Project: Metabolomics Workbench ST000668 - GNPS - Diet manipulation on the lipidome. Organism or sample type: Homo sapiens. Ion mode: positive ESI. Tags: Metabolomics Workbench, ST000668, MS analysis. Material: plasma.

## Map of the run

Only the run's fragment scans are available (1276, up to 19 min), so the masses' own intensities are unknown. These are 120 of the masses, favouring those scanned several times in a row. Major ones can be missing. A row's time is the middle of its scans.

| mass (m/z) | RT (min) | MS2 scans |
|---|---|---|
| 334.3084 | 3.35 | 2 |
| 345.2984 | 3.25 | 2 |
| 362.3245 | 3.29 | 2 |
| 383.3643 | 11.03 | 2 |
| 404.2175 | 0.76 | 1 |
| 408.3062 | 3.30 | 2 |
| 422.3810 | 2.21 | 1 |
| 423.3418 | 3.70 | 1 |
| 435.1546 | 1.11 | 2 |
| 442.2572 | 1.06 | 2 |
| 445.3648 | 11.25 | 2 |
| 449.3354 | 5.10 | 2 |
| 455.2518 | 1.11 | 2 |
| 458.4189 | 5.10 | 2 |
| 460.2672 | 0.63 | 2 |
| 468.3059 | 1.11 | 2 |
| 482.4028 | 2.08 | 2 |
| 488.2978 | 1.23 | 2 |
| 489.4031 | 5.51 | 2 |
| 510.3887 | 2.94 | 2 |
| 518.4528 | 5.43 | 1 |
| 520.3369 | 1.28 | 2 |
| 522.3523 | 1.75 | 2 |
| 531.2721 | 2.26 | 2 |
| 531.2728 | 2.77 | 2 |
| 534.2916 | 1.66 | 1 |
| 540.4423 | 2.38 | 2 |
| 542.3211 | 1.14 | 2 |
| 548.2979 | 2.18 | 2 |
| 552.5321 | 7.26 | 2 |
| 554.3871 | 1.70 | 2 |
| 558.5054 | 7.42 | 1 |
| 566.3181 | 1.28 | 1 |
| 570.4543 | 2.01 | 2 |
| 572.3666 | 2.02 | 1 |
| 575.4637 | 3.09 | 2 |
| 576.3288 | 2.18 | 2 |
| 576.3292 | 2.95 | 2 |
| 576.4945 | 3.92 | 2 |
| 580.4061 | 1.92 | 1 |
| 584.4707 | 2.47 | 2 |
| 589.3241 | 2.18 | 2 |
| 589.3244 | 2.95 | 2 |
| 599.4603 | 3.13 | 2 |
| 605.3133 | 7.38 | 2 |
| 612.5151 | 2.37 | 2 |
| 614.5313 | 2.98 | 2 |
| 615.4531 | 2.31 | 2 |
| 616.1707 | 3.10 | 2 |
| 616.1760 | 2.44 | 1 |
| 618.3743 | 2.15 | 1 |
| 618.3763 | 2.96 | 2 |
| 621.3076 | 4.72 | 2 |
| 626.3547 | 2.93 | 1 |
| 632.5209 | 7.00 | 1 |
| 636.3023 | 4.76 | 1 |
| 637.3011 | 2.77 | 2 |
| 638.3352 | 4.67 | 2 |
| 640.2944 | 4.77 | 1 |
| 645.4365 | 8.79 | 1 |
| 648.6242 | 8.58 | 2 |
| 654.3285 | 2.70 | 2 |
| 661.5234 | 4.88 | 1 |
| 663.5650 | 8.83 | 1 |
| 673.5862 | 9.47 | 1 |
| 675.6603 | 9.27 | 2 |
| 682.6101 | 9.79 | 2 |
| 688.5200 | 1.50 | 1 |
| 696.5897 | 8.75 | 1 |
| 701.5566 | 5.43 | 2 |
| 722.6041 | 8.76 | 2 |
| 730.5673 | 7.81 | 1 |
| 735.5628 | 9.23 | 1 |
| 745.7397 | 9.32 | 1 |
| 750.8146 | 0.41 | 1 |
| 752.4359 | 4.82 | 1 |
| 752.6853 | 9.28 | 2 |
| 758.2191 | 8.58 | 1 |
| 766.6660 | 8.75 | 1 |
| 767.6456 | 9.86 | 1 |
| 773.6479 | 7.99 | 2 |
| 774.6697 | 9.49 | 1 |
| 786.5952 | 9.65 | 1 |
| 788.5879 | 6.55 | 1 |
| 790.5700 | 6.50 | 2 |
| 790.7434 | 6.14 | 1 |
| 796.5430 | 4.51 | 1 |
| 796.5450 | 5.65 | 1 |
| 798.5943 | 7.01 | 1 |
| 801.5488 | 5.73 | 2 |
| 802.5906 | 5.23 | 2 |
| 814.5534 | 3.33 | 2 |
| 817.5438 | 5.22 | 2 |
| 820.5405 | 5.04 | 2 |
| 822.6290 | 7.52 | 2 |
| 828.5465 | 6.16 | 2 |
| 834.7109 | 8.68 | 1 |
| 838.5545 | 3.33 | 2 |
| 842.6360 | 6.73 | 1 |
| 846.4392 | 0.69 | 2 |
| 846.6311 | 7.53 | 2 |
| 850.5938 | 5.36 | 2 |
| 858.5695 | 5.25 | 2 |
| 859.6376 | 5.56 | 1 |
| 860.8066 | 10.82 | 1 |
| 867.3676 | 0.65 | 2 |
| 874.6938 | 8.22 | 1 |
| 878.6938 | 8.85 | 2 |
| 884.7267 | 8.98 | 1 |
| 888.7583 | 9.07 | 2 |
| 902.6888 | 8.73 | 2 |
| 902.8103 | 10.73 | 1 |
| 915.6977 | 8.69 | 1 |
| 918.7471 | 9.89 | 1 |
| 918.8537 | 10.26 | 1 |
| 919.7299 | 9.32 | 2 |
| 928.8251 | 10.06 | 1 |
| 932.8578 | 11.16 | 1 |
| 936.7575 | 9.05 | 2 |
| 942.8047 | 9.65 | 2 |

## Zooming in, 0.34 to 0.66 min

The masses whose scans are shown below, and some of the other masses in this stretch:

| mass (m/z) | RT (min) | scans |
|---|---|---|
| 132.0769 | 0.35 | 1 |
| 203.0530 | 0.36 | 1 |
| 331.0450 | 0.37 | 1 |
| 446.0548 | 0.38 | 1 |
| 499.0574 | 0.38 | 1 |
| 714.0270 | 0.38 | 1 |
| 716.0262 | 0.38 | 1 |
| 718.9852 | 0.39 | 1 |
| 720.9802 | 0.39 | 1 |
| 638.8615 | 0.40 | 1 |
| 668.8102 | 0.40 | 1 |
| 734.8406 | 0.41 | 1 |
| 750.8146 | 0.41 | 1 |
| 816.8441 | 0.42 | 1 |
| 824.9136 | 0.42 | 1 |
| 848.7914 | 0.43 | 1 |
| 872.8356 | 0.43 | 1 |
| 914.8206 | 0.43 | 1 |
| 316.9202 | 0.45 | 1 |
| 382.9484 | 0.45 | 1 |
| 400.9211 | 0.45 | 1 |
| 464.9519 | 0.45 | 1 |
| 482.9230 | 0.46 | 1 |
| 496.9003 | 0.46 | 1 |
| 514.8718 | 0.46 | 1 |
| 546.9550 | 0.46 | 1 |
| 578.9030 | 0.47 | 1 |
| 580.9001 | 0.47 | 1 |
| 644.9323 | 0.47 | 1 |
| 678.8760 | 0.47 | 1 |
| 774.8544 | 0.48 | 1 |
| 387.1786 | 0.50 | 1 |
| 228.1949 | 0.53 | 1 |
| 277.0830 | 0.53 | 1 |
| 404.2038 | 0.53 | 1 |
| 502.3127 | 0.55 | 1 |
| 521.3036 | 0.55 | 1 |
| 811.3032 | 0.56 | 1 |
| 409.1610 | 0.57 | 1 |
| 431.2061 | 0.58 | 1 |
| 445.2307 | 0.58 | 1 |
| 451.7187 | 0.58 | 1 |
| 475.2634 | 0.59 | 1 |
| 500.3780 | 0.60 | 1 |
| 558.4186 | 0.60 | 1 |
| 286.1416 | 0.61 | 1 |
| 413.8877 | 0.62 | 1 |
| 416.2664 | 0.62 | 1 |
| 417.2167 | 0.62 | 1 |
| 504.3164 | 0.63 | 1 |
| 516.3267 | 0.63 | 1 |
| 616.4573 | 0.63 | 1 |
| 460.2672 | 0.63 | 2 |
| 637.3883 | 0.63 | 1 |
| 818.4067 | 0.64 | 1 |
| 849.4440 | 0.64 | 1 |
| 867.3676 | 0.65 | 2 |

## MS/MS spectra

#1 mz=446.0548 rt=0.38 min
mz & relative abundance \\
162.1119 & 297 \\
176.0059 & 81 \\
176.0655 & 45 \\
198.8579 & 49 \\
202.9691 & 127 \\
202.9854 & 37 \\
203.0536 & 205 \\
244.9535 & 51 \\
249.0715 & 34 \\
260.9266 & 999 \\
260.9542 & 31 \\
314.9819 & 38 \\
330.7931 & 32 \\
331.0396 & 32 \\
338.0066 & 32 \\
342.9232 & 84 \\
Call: Reads as inorganic or metal-containing ion.

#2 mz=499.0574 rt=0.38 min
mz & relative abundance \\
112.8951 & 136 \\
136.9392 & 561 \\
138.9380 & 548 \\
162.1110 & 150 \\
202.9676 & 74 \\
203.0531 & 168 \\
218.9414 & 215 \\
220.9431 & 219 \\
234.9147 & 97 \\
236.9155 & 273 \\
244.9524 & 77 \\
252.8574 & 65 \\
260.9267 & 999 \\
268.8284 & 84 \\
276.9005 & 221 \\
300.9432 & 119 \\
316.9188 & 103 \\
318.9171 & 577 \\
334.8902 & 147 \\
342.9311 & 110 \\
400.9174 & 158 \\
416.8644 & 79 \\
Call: Reads as inorganic or metal-containing ion.

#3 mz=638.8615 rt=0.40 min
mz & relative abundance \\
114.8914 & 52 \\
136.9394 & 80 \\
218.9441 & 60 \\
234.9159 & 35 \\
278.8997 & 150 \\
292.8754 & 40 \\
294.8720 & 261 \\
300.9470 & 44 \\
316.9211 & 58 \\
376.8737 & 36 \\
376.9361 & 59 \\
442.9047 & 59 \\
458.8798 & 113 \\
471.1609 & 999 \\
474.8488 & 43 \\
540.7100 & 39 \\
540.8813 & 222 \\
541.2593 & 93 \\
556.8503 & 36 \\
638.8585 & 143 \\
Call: Reads as inorganic or metal-containing ion.

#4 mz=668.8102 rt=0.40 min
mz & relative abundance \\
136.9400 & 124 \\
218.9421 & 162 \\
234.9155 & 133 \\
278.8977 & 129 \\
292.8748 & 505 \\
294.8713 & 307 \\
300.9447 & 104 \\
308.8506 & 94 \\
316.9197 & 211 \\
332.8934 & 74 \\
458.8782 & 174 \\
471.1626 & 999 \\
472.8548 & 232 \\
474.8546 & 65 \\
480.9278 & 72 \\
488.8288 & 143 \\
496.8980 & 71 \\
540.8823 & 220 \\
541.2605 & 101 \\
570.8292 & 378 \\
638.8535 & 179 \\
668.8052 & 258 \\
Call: Reads as inorganic or metal-containing ion.

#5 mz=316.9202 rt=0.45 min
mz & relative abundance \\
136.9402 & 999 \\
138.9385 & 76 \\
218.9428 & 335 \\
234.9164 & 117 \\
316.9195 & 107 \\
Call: Reads as salt cluster ion (C4H9O8PNaK2+).

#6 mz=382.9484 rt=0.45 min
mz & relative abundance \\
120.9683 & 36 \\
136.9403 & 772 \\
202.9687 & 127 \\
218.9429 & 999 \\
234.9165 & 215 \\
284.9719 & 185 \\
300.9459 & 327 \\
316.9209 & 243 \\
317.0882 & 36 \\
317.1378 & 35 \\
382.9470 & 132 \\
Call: Reads as inorganic or metal-containing ion.

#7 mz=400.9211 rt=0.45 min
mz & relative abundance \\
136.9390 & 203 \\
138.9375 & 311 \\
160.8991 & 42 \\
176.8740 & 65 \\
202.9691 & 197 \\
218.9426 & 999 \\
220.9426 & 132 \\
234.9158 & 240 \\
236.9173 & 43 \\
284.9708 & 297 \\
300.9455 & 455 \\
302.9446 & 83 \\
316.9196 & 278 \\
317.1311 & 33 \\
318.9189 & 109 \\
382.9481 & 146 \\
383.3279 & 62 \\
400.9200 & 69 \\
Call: Reads as inorganic or metal-containing ion.

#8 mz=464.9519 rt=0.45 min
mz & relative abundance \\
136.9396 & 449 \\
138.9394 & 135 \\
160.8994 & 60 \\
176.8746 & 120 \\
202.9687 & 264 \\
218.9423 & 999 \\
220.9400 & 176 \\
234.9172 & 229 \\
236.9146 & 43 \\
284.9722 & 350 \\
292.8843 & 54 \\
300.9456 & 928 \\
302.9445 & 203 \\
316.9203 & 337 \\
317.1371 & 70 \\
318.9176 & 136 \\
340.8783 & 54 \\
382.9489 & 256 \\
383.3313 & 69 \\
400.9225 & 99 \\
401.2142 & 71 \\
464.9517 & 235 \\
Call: Reads as inorganic or metal-containing ion.

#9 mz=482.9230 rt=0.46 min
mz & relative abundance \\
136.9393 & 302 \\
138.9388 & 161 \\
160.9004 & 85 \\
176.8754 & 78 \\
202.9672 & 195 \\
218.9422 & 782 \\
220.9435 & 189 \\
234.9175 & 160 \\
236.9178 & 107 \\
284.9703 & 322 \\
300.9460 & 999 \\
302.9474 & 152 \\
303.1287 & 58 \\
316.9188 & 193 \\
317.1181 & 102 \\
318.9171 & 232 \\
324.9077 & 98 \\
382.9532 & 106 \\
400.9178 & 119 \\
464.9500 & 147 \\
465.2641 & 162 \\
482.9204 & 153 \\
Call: Reads as inorganic or metal-containing ion.

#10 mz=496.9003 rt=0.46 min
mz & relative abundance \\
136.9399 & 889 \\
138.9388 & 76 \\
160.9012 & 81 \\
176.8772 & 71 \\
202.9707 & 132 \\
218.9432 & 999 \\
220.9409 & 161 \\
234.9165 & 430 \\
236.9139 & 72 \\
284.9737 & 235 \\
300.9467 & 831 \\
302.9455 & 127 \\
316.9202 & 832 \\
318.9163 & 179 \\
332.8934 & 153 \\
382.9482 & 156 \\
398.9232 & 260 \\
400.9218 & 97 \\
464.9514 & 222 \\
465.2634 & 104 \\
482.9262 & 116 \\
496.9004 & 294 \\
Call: Reads as inorganic or metal-containing ion.

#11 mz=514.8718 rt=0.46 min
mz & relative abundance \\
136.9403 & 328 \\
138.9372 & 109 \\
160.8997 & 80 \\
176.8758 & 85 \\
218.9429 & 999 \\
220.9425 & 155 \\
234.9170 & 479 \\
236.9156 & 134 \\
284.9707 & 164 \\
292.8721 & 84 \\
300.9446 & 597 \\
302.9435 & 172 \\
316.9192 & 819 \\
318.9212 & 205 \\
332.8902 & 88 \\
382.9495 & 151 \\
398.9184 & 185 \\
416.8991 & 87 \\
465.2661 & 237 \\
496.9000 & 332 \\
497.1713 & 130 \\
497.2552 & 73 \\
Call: Reads as inorganic or metal-containing ion.

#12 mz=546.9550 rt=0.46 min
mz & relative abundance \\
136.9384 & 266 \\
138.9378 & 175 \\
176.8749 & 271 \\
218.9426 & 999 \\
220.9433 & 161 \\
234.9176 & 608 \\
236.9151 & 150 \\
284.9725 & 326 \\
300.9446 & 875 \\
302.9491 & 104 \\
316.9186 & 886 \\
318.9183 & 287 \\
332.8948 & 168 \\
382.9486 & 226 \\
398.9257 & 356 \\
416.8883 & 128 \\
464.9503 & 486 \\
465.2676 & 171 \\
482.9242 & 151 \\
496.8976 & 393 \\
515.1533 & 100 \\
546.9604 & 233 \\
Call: Reads as inorganic or metal-containing ion.

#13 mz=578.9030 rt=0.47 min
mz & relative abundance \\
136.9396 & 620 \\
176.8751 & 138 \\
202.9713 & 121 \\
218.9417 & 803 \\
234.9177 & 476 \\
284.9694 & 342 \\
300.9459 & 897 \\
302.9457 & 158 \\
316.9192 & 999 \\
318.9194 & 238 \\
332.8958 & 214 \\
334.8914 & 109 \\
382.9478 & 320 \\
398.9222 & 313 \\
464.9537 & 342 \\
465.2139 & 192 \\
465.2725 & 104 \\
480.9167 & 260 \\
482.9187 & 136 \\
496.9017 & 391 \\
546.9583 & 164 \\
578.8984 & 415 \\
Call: Reads as inorganic or metal-containing ion.

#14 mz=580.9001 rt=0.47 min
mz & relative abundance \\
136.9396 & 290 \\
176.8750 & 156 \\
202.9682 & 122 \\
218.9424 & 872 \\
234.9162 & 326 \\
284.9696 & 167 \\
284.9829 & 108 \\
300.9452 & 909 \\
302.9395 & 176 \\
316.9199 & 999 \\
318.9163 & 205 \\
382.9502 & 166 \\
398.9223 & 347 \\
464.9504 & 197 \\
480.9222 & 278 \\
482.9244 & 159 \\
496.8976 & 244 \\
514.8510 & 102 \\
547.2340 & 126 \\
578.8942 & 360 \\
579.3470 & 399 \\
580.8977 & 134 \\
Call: Reads as inorganic or metal-containing ion.

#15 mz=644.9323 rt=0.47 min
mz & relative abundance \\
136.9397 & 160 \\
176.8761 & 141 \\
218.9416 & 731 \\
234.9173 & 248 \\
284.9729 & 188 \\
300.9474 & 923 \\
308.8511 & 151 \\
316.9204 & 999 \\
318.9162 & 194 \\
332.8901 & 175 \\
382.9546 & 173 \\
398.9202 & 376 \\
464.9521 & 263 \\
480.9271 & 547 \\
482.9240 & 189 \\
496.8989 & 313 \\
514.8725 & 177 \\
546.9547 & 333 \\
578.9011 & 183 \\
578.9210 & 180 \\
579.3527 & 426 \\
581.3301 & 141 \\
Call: Reads as inorganic or metal-containing ion.

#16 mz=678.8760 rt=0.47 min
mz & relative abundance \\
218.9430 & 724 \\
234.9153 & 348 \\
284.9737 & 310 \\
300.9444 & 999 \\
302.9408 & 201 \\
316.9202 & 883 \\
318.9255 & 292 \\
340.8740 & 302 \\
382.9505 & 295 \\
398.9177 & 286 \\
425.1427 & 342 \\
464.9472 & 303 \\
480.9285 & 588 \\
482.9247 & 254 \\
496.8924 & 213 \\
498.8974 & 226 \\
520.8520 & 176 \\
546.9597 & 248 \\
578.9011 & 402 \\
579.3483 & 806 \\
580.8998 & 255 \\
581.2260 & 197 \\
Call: Reads as inorganic or metal-containing ion.

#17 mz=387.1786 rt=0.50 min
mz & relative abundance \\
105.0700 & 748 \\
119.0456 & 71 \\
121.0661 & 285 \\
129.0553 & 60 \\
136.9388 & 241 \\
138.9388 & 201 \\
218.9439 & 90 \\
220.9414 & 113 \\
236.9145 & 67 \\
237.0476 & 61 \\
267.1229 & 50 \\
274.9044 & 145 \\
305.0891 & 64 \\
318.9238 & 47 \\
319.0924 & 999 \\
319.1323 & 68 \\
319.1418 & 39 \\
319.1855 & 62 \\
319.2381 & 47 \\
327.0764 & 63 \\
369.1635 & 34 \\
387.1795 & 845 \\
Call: Tentative composition C22H27O6+.

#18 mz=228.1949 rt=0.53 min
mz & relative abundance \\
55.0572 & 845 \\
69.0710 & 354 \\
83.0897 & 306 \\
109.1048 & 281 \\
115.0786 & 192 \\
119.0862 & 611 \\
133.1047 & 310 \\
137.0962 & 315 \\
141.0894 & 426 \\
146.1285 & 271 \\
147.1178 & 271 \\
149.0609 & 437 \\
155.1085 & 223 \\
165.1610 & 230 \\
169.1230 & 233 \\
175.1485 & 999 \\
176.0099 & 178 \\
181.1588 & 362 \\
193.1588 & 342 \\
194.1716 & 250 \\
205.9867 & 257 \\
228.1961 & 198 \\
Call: The ion is C13H26NO2+. Some main peaks are unassigned, so the spectrum may be mixed.

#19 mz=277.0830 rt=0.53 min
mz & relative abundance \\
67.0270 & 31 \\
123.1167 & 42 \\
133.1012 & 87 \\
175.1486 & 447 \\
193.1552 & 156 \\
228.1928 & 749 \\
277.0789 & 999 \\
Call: Low-mass fragments fit 133.1012 C10H13+, 123.1167 C9H15+. No confident formula. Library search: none.

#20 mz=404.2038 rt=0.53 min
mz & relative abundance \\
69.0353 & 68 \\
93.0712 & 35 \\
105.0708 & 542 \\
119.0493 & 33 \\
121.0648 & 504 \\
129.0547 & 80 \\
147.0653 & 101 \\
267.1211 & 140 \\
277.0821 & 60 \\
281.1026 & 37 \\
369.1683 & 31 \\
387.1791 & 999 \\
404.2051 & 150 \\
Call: Ion C22H30NO6+, likely [M+NH4]+ of C22H26O6; structure open.
Candidates for C22H26O6 [M+NH4]+, with the chance of each: Cc1ccc(C2OC3COC(c4ccc(C)cc4)OC3C(C(O)CO)O2)cc1 0.47; Cc1cccc(C2OC3COC(c4cccc(C)c4)OC3C(C(O)CO)O2)c1 0.06; Cc1ccccc1C1OC2COC(c3ccccc3C)OC2C(C(O)CO)O1 0.05; Cc1ccc(C2OCC(C3OC(c4ccc(C)cc4)OC3C(O)CO)O2)cc1 0.04; none of these 0.38
Assigned peaks: 404.2051 C22H30NO6+ precursor; 387.1791 C22H27O6+ (loss of NH3); 267.1211 C14H19O5+ (loss of C8H11NO); 147.0653 C6H11O4+; 129.0547 C6H9O3+; 121.0648 C8H9O+

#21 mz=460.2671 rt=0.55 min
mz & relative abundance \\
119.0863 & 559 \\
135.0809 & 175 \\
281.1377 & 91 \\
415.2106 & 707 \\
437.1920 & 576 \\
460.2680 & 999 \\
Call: Precursor loses C2H7N to 415.2106. Low-mass fragments fit 135.0809 C9H11O+. No confident formula. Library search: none.

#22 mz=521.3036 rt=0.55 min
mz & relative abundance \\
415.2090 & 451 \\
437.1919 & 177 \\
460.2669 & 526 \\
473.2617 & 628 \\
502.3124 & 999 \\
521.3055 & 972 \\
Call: Tentative composition C24H50KO9+. A better scan would help confirm this. Some main peaks are unassigned, so the spectrum may be mixed.

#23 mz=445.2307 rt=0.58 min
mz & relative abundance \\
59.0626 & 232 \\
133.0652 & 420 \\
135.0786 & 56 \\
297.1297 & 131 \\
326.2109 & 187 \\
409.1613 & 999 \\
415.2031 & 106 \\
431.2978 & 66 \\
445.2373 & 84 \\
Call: The ion is C24H33N2O6+. Another ion of the same compound would help confirm this. Some main peaks are unassigned, so the spectrum may be mixed.

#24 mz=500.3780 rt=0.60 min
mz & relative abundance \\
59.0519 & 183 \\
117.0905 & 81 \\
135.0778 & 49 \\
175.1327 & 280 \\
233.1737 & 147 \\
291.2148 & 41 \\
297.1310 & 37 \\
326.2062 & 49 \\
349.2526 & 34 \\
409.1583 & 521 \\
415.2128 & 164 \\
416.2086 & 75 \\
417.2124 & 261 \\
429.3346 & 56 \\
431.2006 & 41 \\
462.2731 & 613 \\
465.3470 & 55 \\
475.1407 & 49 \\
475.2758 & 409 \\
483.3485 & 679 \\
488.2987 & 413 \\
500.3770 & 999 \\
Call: Tentative composition C24H54NO9+. A better scan would help confirm this. Some main peaks are unassigned, so the spectrum may be mixed.

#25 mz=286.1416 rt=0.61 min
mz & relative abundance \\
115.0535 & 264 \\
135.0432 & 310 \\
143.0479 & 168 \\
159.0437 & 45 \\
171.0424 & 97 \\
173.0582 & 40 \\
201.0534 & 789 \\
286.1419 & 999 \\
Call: [M+H]+ of Piperine (C17H19NO3); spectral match. O=C(C=CC=Cc1ccc2c(c1)OCO2)N1CCCCC1 Regioisomers cannot be ruled out by MS2. Compound class: Alkaloids and derivatives.
Assigned peaks: 286.1419 C17H20NO3+ precursor; 201.0534 C12H9O3+ (loss of C5H11N); 173.0582 C11H9O2+ (loss of C6H11NO); 159.0437 C10H7O2+ (loss of C7H13NO); 143.0479 C10H7O+ (loss of C7H13NO2); 135.0432 C8H7O2+ (loss of C9H13NO); 115.0535 C9H7+ (loss of C8H13NO3)

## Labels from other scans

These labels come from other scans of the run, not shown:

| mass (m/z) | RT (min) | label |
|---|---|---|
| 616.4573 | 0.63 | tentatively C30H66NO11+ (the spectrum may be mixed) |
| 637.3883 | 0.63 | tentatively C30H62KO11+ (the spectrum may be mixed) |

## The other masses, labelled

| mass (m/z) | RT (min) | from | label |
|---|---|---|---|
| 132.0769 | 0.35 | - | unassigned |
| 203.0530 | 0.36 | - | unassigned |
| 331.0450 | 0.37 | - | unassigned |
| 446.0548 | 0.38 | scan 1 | probably an inorganic or metal-containing ion |
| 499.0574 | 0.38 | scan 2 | probably an inorganic or metal-containing ion |
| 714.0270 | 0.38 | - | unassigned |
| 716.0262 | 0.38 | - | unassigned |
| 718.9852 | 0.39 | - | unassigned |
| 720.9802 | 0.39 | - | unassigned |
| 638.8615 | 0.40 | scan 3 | probably an inorganic or metal-containing ion |
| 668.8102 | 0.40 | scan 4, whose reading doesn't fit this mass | unassigned |
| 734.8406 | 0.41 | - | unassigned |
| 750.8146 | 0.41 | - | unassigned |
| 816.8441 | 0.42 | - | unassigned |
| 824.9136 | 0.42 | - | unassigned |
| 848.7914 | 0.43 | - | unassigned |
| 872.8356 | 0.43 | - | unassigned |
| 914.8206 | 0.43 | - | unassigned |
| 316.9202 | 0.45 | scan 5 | probably a salt cluster ion |
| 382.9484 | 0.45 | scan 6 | probably an inorganic or metal-containing ion |
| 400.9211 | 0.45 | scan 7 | probably an inorganic or metal-containing ion |
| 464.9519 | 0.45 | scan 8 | probably an inorganic or metal-containing ion |
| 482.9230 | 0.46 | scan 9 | probably an inorganic or metal-containing ion |
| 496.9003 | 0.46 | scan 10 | probably an inorganic or metal-containing ion |
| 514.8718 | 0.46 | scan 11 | probably an inorganic or metal-containing ion |
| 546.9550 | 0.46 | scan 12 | probably an inorganic or metal-containing ion |
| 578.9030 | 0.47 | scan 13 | probably an inorganic or metal-containing ion |
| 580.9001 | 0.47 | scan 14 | probably an inorganic or metal-containing ion |
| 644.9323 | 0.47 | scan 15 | probably an inorganic or metal-containing ion |
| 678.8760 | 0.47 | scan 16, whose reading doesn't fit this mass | unassigned |
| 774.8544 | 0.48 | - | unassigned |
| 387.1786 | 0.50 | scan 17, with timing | probably [M+H]+ of the molecule that gives 404.2038 (C22H26O6) |
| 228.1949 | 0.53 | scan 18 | probably C13H26NO2+ (the spectrum may be mixed) |
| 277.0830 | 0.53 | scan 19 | unassigned |
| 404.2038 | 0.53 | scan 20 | probably C22H26O6 [M+NH4]+ |
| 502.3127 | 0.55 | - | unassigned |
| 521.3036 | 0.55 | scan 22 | tentatively C24H50KO9+ (the spectrum may be mixed) |
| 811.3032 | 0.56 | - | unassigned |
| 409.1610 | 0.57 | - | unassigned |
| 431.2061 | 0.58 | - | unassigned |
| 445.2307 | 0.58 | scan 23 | probably C24H33N2O6+ (the spectrum may be mixed) |
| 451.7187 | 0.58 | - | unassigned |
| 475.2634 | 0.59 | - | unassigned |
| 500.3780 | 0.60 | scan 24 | tentatively C24H54NO9+ (the spectrum may be mixed) |
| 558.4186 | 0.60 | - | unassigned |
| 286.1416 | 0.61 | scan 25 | putatively Piperine, C17H19NO3 [M+H]+ |
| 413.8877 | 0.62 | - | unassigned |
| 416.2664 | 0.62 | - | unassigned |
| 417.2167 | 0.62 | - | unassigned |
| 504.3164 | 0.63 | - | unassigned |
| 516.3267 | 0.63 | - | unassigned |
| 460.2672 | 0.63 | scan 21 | unassigned |
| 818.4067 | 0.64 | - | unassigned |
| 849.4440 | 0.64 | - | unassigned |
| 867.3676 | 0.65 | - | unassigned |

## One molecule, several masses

- At 0.53 min, 2 masses probably come from one molecule, C22H26O6: 404.2038 [M+NH4]+ and 387.1786 [M+H]+.